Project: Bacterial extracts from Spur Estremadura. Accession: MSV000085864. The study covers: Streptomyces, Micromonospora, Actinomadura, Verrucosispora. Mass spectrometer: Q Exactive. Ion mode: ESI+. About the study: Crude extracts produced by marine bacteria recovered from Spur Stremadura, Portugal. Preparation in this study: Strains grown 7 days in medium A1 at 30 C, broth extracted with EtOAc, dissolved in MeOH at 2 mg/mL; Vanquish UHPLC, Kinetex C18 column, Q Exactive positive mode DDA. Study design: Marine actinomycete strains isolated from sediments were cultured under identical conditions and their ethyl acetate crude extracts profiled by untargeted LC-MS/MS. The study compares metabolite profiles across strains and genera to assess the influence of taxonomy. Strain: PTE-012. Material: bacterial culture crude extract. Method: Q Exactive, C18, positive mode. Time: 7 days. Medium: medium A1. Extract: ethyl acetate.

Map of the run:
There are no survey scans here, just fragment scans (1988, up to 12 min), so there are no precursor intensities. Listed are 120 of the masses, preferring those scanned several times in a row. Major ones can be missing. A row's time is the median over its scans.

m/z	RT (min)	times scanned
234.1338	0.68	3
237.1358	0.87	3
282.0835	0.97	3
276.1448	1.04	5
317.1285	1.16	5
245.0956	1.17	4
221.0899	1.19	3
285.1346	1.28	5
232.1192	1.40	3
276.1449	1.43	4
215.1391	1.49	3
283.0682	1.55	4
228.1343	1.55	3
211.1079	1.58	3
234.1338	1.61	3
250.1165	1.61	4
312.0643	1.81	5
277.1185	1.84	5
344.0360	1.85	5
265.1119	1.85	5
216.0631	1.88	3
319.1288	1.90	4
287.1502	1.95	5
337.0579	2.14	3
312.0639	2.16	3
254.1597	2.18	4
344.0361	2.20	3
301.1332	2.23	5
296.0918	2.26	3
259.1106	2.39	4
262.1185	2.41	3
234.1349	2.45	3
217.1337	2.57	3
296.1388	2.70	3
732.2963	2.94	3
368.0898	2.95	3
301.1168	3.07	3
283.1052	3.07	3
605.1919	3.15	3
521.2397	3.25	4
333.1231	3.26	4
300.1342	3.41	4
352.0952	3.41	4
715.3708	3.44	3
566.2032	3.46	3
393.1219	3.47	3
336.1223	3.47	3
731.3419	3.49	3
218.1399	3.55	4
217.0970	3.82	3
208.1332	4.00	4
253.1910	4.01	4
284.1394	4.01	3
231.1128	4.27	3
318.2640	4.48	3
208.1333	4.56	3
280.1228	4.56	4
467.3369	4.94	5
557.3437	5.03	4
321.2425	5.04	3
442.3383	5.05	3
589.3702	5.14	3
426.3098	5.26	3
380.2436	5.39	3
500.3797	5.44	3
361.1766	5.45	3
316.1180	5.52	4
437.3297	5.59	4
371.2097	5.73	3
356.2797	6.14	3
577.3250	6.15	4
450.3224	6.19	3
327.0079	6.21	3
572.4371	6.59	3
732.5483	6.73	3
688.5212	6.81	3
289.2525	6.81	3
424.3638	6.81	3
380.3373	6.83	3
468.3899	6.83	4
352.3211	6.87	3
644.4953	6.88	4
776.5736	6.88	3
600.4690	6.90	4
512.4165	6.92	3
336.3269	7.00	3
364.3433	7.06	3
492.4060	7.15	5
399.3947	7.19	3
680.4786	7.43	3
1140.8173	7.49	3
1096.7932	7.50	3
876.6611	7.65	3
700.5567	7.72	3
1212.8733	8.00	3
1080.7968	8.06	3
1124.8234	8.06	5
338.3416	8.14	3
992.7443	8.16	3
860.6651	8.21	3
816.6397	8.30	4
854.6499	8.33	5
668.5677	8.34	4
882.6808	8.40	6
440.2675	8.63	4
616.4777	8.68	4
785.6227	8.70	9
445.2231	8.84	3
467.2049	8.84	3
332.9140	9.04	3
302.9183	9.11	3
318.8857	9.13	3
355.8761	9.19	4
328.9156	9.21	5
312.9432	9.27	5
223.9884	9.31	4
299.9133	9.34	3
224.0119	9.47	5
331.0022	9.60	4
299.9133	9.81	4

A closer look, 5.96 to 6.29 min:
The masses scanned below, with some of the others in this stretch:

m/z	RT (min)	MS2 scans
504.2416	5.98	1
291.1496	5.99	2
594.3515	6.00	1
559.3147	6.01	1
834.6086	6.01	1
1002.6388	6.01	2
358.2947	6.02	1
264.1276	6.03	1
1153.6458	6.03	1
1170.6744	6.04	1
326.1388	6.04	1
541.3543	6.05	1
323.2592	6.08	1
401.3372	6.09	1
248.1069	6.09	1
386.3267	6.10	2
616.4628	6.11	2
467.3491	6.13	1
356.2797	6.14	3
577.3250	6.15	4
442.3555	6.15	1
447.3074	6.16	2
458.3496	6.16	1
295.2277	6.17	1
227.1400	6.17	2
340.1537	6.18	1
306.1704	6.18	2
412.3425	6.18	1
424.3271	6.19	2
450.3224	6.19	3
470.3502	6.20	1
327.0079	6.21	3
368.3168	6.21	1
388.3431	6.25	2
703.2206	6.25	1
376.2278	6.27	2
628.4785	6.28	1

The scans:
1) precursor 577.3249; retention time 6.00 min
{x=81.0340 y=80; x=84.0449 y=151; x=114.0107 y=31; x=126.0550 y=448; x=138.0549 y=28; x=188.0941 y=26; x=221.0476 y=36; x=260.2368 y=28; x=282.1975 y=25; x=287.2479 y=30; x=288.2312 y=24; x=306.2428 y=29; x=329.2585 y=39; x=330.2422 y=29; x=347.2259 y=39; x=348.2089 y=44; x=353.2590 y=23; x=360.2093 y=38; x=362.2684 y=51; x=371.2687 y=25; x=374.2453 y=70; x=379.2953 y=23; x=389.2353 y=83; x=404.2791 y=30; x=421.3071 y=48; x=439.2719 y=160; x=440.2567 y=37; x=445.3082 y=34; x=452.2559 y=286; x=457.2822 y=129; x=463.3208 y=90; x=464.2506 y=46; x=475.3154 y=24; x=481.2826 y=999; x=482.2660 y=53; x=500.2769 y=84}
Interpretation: By mass alone: 84.0449 C4H6NO+, 81.0340 C5H5O+. Commonly read as 84.0449 (glutamate or glutamine fragment), though other structures fit. Formula: undetermined. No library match.

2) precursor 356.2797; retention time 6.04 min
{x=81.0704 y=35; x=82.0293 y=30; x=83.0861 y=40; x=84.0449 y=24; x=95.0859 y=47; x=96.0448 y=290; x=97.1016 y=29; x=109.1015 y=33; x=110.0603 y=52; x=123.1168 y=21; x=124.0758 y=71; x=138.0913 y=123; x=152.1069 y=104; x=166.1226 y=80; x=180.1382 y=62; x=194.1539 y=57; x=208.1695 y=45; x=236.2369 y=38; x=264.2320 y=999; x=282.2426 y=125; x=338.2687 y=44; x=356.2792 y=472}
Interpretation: Composition C20H38NO4+; not identified further.
Assigned peaks: m/z 83.0861 C6H11+; m/z 95.0859 C7H11+; m/z 96.0448 C5H6NO+; m/z 110.0603 C6H8NO+; m/z 124.0758 C7H10NO+; m/z 138.0913 C8H12NO+; m/z 152.1069 C9H14NO+; m/z 166.1226 C10H16NO+ (loss of C10H22O3); m/z 180.1382 C11H18NO+ (loss of C9H20O3); m/z 194.1539 C12H20NO+ (loss of C8H18O3); m/z 208.1695 C13H22NO+ (loss of C7H16O3); m/z 264.2320 C17H30NO+ (loss of C3H8O3); m/z 282.2426 C17H32NO2+ (loss of C3H6O2); m/z 338.2687 C20H36NO3+ (loss of H2O); m/z 356.2792 C20H38NO4+ (precursor)

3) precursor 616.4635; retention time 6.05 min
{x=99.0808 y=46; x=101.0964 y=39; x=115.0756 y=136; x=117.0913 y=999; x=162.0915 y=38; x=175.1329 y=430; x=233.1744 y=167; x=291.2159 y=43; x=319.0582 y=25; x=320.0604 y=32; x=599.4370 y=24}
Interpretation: [M+NH4]+ of C30H62O11: PPG (10), CC(O)COC(C)COC(C)COC(C)COC(C)COC(C)COC(C)COC(C)COC(C)COC(C)CO, or an isomer much like it. Class: Organooxygen compounds.
Ranked candidates for C30H62O11 [M+NH4]+: PPG (10), CC(O)COC(C)COC(C)COC(C)COC(C)COC(C)COC(C)COC(C)COC(C)COC(C)CO: 48%; CC(O)COC(C)COC(C)COC(C)COC(C)COCC(C)OCC(C)OCC(C)OCC(C)OCC(C)O: 10%; none of these: 42%
Assigned peaks: m/z 99.0808 C6H11O+; m/z 115.0756 C6H11O2+; m/z 117.0913 C6H13O2+; m/z 175.1329 C9H19O3+; m/z 233.1744 C12H25O4+; m/z 291.2159 C15H31O5+

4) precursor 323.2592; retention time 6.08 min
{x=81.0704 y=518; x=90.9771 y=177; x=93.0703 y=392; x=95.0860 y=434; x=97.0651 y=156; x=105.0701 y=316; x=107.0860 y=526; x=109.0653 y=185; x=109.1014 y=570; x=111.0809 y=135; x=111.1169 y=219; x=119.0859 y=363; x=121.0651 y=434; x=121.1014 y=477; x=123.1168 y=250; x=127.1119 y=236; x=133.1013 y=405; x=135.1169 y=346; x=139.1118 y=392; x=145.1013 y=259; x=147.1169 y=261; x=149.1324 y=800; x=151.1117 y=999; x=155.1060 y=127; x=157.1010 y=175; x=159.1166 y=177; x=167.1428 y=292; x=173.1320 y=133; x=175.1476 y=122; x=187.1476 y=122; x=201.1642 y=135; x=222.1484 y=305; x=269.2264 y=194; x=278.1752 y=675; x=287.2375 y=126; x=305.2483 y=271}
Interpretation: Composition C20H35O3+; not identified further.
Assigned peaks: m/z 81.0704 C6H9+; m/z 93.0703 C7H9+; m/z 95.0860 C7H11+; m/z 97.0651 C6H9O+; m/z 105.0701 C8H9+; m/z 107.0860 C8H11+; m/z 109.0653 C7H9O+; m/z 109.1014 C8H13+; m/z 111.0809 C7H11O+; m/z 111.1169 C8H15+; m/z 119.0859 C9H11+; m/z 121.0651 C8H9O+; m/z 121.1014 C9H13+; m/z 123.1168 C9H15+; m/z 127.1119 C8H15O+ (loss of C12H20O2); m/z 133.1013 C10H13+ (loss of C10H22O3); m/z 135.1169 C10H15+ (loss of C10H20O3); m/z 139.1118 C9H15O+ (loss of C11H20O2); m/z 145.1013 C11H13+; m/z 147.1169 C11H15+ (loss of C9H20O3); m/z 149.1324 C11H17+ (loss of C9H18O3); m/z 151.1117 C10H15O+ (loss of C10H20O2); m/z 155.1060 C9H15O2+ (loss of C11H20O); m/z 157.1010 C12H13+; m/z 159.1166 C12H15+; m/z 167.1428 C11H19O+ (loss of C9H16O2); m/z 173.1320 C13H17+; m/z 175.1476 C13H19+ (loss of C7H16O3); m/z 269.2264 C20H29+ (loss of 3 H2O); m/z 287.2375 C20H31O+ (loss of 2 H2O); m/z 305.2483 C20H33O2+ (loss of H2O)

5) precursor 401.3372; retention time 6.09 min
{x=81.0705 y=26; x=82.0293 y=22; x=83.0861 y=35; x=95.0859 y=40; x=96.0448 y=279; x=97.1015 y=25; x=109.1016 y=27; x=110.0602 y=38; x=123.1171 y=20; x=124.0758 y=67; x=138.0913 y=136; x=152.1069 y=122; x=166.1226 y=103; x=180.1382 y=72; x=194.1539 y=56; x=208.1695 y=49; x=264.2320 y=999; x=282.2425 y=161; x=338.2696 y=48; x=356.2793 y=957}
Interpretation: Neutral losses: C2H7N to 356.2793. Formula candidates: C22H45N2O4+, score 0.52. If right, neutral C22H44N2O4, [M+H]+. Assuming C22H45N2O4+: assigned product ions: 356.2793 C20H38NO4+, 338.2696 C20H36NO3+, 282.2425 C17H32NO2+, 208.1695 C13H22NO+, 194.1539 C12H20NO+, 180.1382 C11H18NO+, 166.1226 C10H16NO+, 152.1069 C9H14NO+, 138.0913 C8H12NO+, 124.0758 C7H10NO+, 96.0448 C5H6NO+, 95.0859 C7H11+. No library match.

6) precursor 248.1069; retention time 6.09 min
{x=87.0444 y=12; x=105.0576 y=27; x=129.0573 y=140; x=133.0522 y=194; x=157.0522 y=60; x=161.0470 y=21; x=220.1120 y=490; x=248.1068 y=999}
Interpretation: Tentatively 2-phenyl-1-quinolin-4-ylethanone, O=C(Cc1ccccc1)c1ccnc2ccccc12 (C17H13NO, [M+H]+).
Ranked candidates for C17H13NO [M+H]+: 2-phenyl-1-quinolin-4-ylethanone, O=C(Cc1ccccc1)c1ccnc2ccccc12: 57%; none of these: 43%
Assigned peaks: m/z 129.0573 C9H7N+•; m/z 133.0522 C8H7NO+•; m/z 157.0522 C10H7NO+•; m/z 220.1120 C16H14N+ (loss of CO); m/z 248.1068 C17H14NO+ (precursor)

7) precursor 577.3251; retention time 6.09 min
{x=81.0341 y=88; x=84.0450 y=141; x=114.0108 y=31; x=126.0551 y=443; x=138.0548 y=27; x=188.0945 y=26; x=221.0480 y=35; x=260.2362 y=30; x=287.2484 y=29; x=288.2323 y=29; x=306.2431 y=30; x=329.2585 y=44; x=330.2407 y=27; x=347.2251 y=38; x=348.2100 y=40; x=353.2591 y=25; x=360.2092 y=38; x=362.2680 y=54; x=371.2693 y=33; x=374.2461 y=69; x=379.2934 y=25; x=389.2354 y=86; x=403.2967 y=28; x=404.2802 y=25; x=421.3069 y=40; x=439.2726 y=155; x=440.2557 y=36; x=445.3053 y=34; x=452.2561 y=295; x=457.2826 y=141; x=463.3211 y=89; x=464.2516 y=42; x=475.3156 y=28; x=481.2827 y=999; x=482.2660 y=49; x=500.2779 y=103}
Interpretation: By mass alone: 84.0450 C4H6NO+, 81.0341 C5H5O+. Formula: undetermined. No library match.

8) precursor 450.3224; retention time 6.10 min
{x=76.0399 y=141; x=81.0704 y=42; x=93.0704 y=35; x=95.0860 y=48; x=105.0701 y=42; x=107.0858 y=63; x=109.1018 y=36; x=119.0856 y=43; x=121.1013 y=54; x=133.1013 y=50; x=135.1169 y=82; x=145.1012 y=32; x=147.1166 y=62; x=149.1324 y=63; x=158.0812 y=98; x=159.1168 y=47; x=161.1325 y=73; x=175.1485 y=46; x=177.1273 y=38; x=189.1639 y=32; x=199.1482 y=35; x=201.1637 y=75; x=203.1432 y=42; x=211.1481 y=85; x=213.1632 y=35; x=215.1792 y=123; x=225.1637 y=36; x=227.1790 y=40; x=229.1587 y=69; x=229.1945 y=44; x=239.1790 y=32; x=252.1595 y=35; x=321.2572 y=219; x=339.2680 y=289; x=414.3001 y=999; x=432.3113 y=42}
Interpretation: [M+H]+ of C26H43NO5: Glycoursodeoxycholic acid, CC(CCC(=O)NCC(=O)O)C1CCC2C3C(O)CC4CC(O)CCC4(C)C3CCC12C, or an isomer much like it. Class: Steroids and steroid derivatives.
Assigned peaks: m/z 76.0399 C2H6NO2+; m/z 81.0704 C6H9+; m/z 95.0860 C7H11+; m/z 105.0701 C8H9+; m/z 107.0858 C8H11+; m/z 119.0856 C9H11+; m/z 121.1013 C9H13+; m/z 133.1013 C10H13+; m/z 135.1169 C10H15+; m/z 147.1166 C11H15+; m/z 149.1324 C11H17+; m/z 158.0812 C7H12NO3+; m/z 159.1168 C12H15+; m/z 161.1325 C12H17+; m/z 175.1485 C13H19+; m/z 201.1637 C15H21+; m/z 203.1432 C14H19O+; m/z 211.1481 C16H19+; m/z 215.1792 C16H23+; m/z 229.1587 C16H21O+; m/z 229.1945 C17H25+; m/z 321.2572 C24H33+; m/z 339.2680 C24H35O+; m/z 414.3001 C26H40NO3+ (loss of 2 H2O); m/z 432.3113 C26H42NO4+ (loss of H2O)

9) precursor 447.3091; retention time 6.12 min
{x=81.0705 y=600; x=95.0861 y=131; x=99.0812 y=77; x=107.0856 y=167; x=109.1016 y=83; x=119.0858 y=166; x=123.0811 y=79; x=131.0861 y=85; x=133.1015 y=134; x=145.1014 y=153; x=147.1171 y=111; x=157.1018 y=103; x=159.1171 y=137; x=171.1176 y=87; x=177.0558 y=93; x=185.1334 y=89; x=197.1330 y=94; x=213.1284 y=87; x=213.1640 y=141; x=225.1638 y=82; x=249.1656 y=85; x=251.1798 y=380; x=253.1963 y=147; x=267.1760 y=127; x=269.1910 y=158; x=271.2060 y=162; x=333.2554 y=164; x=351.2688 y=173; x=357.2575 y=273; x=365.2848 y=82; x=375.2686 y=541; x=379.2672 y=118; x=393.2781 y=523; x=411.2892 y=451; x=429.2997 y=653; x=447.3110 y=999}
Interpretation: Neutral losses: H2O to 429.2997, 2 H2O to 411.2892, 3 H2O to 393.2781. By mass alone: 171.1176 C13H15+, 159.1171 C12H15+, 157.1018 C12H13+, 147.1171 C11H15+, 145.1014 C11H13+, 133.1015 C10H13+, 131.0861 C10H11+, 123.0811 C8H11O+, 119.0858 C9H11+, 109.1016 C8H13+, 107.0856 C8H11+, 99.0812 C6H11O+, 95.0861 C7H11+, 81.0705 C6H9+. Formula: undetermined. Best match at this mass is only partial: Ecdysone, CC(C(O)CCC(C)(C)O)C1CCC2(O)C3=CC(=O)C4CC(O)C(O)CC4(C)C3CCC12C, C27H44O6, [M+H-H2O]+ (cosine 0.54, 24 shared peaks). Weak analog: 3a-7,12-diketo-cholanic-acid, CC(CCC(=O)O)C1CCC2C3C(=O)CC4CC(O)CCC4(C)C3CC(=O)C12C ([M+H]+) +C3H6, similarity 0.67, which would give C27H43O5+.

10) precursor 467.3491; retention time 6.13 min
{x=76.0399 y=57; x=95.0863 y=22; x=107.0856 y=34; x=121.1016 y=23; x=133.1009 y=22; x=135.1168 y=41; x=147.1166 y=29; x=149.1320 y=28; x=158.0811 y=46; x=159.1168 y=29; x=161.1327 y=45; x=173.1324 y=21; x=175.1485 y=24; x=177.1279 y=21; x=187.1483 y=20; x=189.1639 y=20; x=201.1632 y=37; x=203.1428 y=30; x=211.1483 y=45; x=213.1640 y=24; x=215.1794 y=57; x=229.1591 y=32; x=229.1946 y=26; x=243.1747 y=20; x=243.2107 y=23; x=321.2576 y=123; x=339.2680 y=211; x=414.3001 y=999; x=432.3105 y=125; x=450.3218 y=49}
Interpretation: Appears at about the same time as scan 8, and the two masses fit one molecule, C26H43NO5, as [M+H]+ there and [M+NH4]+ here. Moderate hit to Glycoursodeoxycholic acid, C1CC(O)CC2CC(O)C3C(CCC4(C)C(C(C)CCC(=O)NCC(=O)O)CCC34)C12C; C26H43NO5 as [M+NH4]+. The formula is firmer than the structure. Belongs to Steroids and steroid derivatives.
Assigned peaks: m/z 76.0399 C2H6NO2+; m/z 133.1009 C10H13+; m/z 147.1166 C11H15+; m/z 149.1320 C11H17+; m/z 158.0811 C7H12NO3+; m/z 159.1168 C12H15+; m/z 161.1327 C12H17+; m/z 175.1485 C13H19+; m/z 177.1279 C12H17O+; m/z 189.1639 C14H21+; m/z 201.1632 C15H21+; m/z 211.1483 C16H19+; m/z 213.1640 C16H21+; m/z 215.1794 C16H23+; m/z 321.2576 C24H33+; m/z 339.2680 C24H35O+; m/z 414.3001 C26H40NO3+ (loss of 2 H2O + NH3); m/z 432.3105 C26H42NO4+ (loss of H2O + NH3); m/z 450.3218 C26H44NO5+ (loss of NH3)

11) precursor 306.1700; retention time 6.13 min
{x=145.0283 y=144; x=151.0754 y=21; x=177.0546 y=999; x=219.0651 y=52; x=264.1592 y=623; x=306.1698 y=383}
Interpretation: C17H24NO4+; most likely C17H23NO4 as [M+H]+. No structure assigned.
Ranked candidates for C17H23NO4 [M+H]+: COc1cc(C=CC(=O)NCCC(C)C)ccc1OC(C)=O (in silico): 12%; none of these: 88%
Assigned peaks: m/z 145.0283 C9H5O2+ (loss of C8H19NO2); m/z 177.0546 C10H9O3+ (loss of C7H15NO); m/z 219.0651 C12H11O4+ (loss of C5H13N); m/z 264.1592 C15H22NO3+ (loss of C2H2O); m/z 306.1698 C17H24NO4+ (precursor)

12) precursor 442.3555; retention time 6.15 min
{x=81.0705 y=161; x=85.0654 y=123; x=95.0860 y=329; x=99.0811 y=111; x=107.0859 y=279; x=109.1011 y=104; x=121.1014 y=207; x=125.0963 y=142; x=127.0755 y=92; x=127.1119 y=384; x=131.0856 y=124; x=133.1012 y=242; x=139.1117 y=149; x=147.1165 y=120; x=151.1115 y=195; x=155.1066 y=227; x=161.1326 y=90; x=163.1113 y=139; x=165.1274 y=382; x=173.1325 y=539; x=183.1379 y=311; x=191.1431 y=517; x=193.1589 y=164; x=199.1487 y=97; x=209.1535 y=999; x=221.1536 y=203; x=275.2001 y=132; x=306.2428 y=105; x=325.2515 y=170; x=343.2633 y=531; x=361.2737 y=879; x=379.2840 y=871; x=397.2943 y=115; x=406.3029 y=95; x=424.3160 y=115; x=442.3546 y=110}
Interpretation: By mass alone: 173.1325 C13H17+, 161.1326 C12H17+, 147.1165 C11H15+, 133.1012 C10H13+, 131.0856 C10H11+, 121.1014 C9H13+, 109.1011 C8H13+, 107.0859 C8H11+, 99.0811 C6H11O+, 95.0860 C7H11+, 85.0654 C5H9O+, 81.0705 C6H9+. Formula: undetermined. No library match.

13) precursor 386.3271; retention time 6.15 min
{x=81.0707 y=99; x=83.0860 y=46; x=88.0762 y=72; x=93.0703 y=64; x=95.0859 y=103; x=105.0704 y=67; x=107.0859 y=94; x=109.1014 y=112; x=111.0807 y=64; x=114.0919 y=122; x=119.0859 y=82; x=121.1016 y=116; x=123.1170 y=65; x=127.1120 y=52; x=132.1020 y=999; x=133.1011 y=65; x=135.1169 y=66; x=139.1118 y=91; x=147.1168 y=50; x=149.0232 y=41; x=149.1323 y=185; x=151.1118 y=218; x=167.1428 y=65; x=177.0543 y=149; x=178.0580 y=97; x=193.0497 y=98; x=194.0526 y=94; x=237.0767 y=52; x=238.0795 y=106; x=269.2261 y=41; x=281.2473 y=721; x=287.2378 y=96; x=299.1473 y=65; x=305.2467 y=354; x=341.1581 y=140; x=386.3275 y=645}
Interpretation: Best ion formula, uncertain: C22H44NO4+. Class: Fatty Acyls. A better scan would help confirm this.
Assigned peaks: m/z 81.0707 C6H9+; m/z 83.0860 C6H11+; m/z 88.0762 C4H10NO+; m/z 93.0703 C7H9+; m/z 95.0859 C7H11+; m/z 105.0704 C8H9+; m/z 107.0859 C8H11+; m/z 109.1014 C8H13+; m/z 111.0807 C7H11O+; m/z 114.0919 C6H12NO+; m/z 119.0859 C9H11+; m/z 121.1016 C9H13+; m/z 123.1170 C9H15+; m/z 127.1120 C8H15O+; m/z 132.1020 C6H14NO2+; m/z 133.1011 C10H13+; m/z 135.1169 C10H15+; m/z 139.1118 C9H15O+; m/z 147.1168 C11H15+; m/z 149.1323 C11H17+; m/z 151.1118 C10H15O+; m/z 167.1428 C11H19O+; m/z 269.2261 C20H29+; m/z 281.2473 C18H33O2+ (loss of C4H11NO2); m/z 287.2378 C20H31O+; m/z 305.2467 C20H33O2+; m/z 386.3275 C22H44NO4+ (precursor)

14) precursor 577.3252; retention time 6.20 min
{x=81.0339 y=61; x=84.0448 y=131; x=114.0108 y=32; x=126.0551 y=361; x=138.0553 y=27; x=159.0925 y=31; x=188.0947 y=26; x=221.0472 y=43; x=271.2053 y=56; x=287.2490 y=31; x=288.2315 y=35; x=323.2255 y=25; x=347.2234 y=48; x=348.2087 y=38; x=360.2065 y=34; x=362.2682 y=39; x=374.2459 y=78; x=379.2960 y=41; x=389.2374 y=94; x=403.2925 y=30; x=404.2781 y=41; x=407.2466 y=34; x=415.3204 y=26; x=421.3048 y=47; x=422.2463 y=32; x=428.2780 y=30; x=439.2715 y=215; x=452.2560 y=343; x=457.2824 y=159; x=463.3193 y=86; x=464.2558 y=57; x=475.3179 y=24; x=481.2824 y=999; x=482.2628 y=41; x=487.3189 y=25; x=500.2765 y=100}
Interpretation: By mass alone: 84.0448 C4H6NO+, 81.0339 C5H5O+. Formula: undetermined. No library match.

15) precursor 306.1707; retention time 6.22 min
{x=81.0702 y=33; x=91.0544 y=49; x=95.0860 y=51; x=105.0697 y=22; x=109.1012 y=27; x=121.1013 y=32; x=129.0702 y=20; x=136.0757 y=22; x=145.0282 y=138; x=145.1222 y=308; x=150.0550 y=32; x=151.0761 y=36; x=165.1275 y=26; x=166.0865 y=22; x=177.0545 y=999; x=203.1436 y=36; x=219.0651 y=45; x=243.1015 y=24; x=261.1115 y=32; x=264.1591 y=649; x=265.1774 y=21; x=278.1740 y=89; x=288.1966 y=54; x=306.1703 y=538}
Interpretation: C17H24NO4+; most likely C17H23NO4 as [M+H]+. No structure assigned.
Ranked candidates for C17H23NO4 [M+H]+: COc1cc(C=CC(=O)NCCC(C)C)ccc1OC(C)=O (in silico): 12%; none of these: 88%
Assigned peaks: m/z 91.0544 C7H7+; m/z 95.0860 C7H11+; m/z 145.0282 C9H5O2+ (loss of C8H19NO2); m/z 145.1222 C8H17O2+ (loss of C9H7NO2); m/z 177.0545 C10H9O3+ (loss of C7H15NO); m/z 219.0651 C12H11O4+ (loss of C5H13N); m/z 264.1591 C15H22NO3+ (loss of C2H2O); m/z 278.1740 C16H24NO3+ (loss of CO); m/z 306.1703 C17H24NO4+ (precursor)

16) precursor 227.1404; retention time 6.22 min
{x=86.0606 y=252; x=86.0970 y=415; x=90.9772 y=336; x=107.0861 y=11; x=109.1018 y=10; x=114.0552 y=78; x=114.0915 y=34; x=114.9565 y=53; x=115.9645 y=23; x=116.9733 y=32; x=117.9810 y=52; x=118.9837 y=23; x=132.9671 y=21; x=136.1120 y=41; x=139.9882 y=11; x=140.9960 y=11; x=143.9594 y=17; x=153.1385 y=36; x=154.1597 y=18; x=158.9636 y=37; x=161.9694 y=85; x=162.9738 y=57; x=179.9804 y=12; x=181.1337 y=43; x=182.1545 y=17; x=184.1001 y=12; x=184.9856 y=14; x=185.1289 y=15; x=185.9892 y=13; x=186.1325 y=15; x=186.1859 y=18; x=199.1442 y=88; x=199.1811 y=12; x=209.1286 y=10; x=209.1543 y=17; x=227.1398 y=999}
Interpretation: [M+H]+ of C11H18N2O3; a weak lead is cyclo(L-Leu-L-4-Hyp), CC(C)CC1NC(=O)C2CC(O)CN2C1=O or something close to it. Class: Carboxylic acids and derivatives.
Ranked candidates for C11H18N2O3 [M+H]+: cyclo(L-Leu-L-4-Hyp), CC(C)CC1NC(=O)C2CC(O)CN2C1=O: 9%; CCC(C)C1NC(=O)C2CC(O)CN2C1=O: 3%; none of these: 88%
Assigned peaks: m/z 86.0606 C4H8NO+ (loss of C7H11NO2); m/z 86.0970 C5H12N+ (loss of C6H7NO3); m/z 114.0552 C5H8NO2+ (loss of C6H11NO); m/z 114.0915 C6H12NO+ (loss of C5H7NO2); m/z 136.1120 C9H14N+ (loss of C2H5NO3); m/z 153.1385 C9H17N2+ (loss of C2H2O3); m/z 181.1337 C10H17N2O+ (loss of CH2O2); m/z 199.1442 C10H19N2O2+ (loss of CO); m/z 227.1398 C11H19N2O3+ (precursor)

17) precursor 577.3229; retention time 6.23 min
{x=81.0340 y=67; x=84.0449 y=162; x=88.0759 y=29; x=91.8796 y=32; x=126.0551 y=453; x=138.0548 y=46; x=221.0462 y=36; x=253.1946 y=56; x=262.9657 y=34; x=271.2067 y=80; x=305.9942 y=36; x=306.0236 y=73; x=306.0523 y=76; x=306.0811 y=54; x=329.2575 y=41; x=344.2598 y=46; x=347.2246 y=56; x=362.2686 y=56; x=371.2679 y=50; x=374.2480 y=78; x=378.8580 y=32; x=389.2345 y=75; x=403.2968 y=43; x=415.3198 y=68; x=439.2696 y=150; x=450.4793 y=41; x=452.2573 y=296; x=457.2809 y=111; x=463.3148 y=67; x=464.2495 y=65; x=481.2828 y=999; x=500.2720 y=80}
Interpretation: By mass alone: 84.0449 C4H6NO+, 81.0340 C5H5O+. Commonly read as 84.0449 (glutamate or glutamine fragment), though other structures fit. Formula: undetermined. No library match.

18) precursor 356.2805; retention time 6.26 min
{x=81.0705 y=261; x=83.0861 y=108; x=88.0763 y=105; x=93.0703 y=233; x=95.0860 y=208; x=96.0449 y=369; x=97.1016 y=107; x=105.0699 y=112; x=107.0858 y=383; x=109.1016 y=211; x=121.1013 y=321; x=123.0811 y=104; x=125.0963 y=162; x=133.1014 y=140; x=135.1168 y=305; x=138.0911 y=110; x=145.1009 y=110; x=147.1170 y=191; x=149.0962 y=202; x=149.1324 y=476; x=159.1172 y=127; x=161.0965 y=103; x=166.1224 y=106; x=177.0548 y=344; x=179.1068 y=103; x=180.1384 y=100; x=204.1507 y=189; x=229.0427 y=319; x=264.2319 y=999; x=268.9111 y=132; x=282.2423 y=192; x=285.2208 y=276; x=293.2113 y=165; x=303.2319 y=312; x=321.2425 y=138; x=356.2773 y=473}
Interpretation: Best ion formula, uncertain: C20H38NO4+.
Assigned peaks: m/z 81.0705 C6H9+; m/z 83.0861 C6H11+; m/z 88.0763 C4H10NO+; m/z 93.0703 C7H9+; m/z 95.0860 C7H11+; m/z 96.0449 C5H6NO+; m/z 97.1016 C7H13+; m/z 105.0699 C8H9+; m/z 107.0858 C8H11+; m/z 109.1016 C8H13+; m/z 121.1013 C9H13+; m/z 123.0811 C8H11O+; m/z 125.0963 C8H13O+; m/z 133.1014 C10H13+; m/z 135.1168 C10H15+; m/z 138.0911 C8H12NO+; m/z 145.1009 C11H13+; m/z 147.1170 C11H15+; m/z 149.0962 C10H13O+; m/z 149.1324 C11H17+; m/z 159.1172 C12H15+; m/z 161.0965 C11H13O+; m/z 166.1224 C10H16NO+ (loss of C10H22O3); m/z 179.1068 C11H15O2+; m/z 180.1384 C11H18NO+ (loss of C9H20O3); m/z 264.2319 C17H30NO+ (loss of C3H8O3); m/z 282.2423 C17H32NO2+ (loss of C3H6O2); m/z 285.2208 C20H29O+; m/z 293.2113 C18H29O3+; m/z 303.2319 C20H31O2+ (loss of 2 H2O + NH3); m/z 321.2425 C20H33O3+ (loss of H2O + NH3); m/z 356.2773 C20H38NO4+ (precursor)

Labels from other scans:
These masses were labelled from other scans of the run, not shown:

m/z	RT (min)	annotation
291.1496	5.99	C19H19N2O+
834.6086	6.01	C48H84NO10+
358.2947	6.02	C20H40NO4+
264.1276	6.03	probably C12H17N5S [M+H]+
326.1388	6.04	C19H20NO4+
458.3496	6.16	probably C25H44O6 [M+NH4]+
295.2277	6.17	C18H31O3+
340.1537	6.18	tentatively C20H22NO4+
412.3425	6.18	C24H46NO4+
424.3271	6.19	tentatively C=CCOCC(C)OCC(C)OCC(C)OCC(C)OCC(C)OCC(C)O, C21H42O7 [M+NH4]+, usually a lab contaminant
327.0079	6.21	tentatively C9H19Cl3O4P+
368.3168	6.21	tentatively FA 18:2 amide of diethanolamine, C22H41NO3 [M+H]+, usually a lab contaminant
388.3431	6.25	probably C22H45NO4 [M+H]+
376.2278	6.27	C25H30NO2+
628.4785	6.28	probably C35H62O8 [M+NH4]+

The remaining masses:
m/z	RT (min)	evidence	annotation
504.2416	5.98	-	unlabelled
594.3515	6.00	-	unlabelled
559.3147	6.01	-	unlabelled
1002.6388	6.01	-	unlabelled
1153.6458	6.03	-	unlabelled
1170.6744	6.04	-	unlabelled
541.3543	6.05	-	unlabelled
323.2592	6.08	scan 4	C20H35O3+
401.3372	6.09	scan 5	unlabelled
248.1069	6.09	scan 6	tentatively 2-phenyl-1-quinolin-4-ylethanone, C17H13NO [M+H]+
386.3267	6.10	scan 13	tentatively C22H44NO4+
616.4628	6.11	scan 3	PPG (10) or an isomer, C30H62O11 [M+NH4]+, usually a lab contaminant
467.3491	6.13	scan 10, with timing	probably [M+NH4]+ of the molecule that gives 450.3224 (Glycoursodeoxycholic acid or an isomer)
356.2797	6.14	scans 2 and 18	C20H38NO4+
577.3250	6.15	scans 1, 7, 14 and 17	unlabelled
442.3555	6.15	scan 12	unlabelled
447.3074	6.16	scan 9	unlabelled
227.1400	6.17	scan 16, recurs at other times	tentatively cyclo(L-Leu-L-4-Hyp) or an isomer, C11H18N2O3 [M+H]+ (perhaps background, or a peak's tail)
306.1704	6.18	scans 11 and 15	probably C17H23NO4 [M+H]+
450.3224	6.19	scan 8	Glycoursodeoxycholic acid or an isomer, C26H43NO5 [M+H]+
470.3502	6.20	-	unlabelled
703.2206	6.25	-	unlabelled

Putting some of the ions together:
- At 6.19 min, 2 masses probably come from one molecule, Glycoursodeoxycholic acid or an isomer (C26H43NO5): 450.3224 [M+H]+ and 467.3491 [M+NH4]+.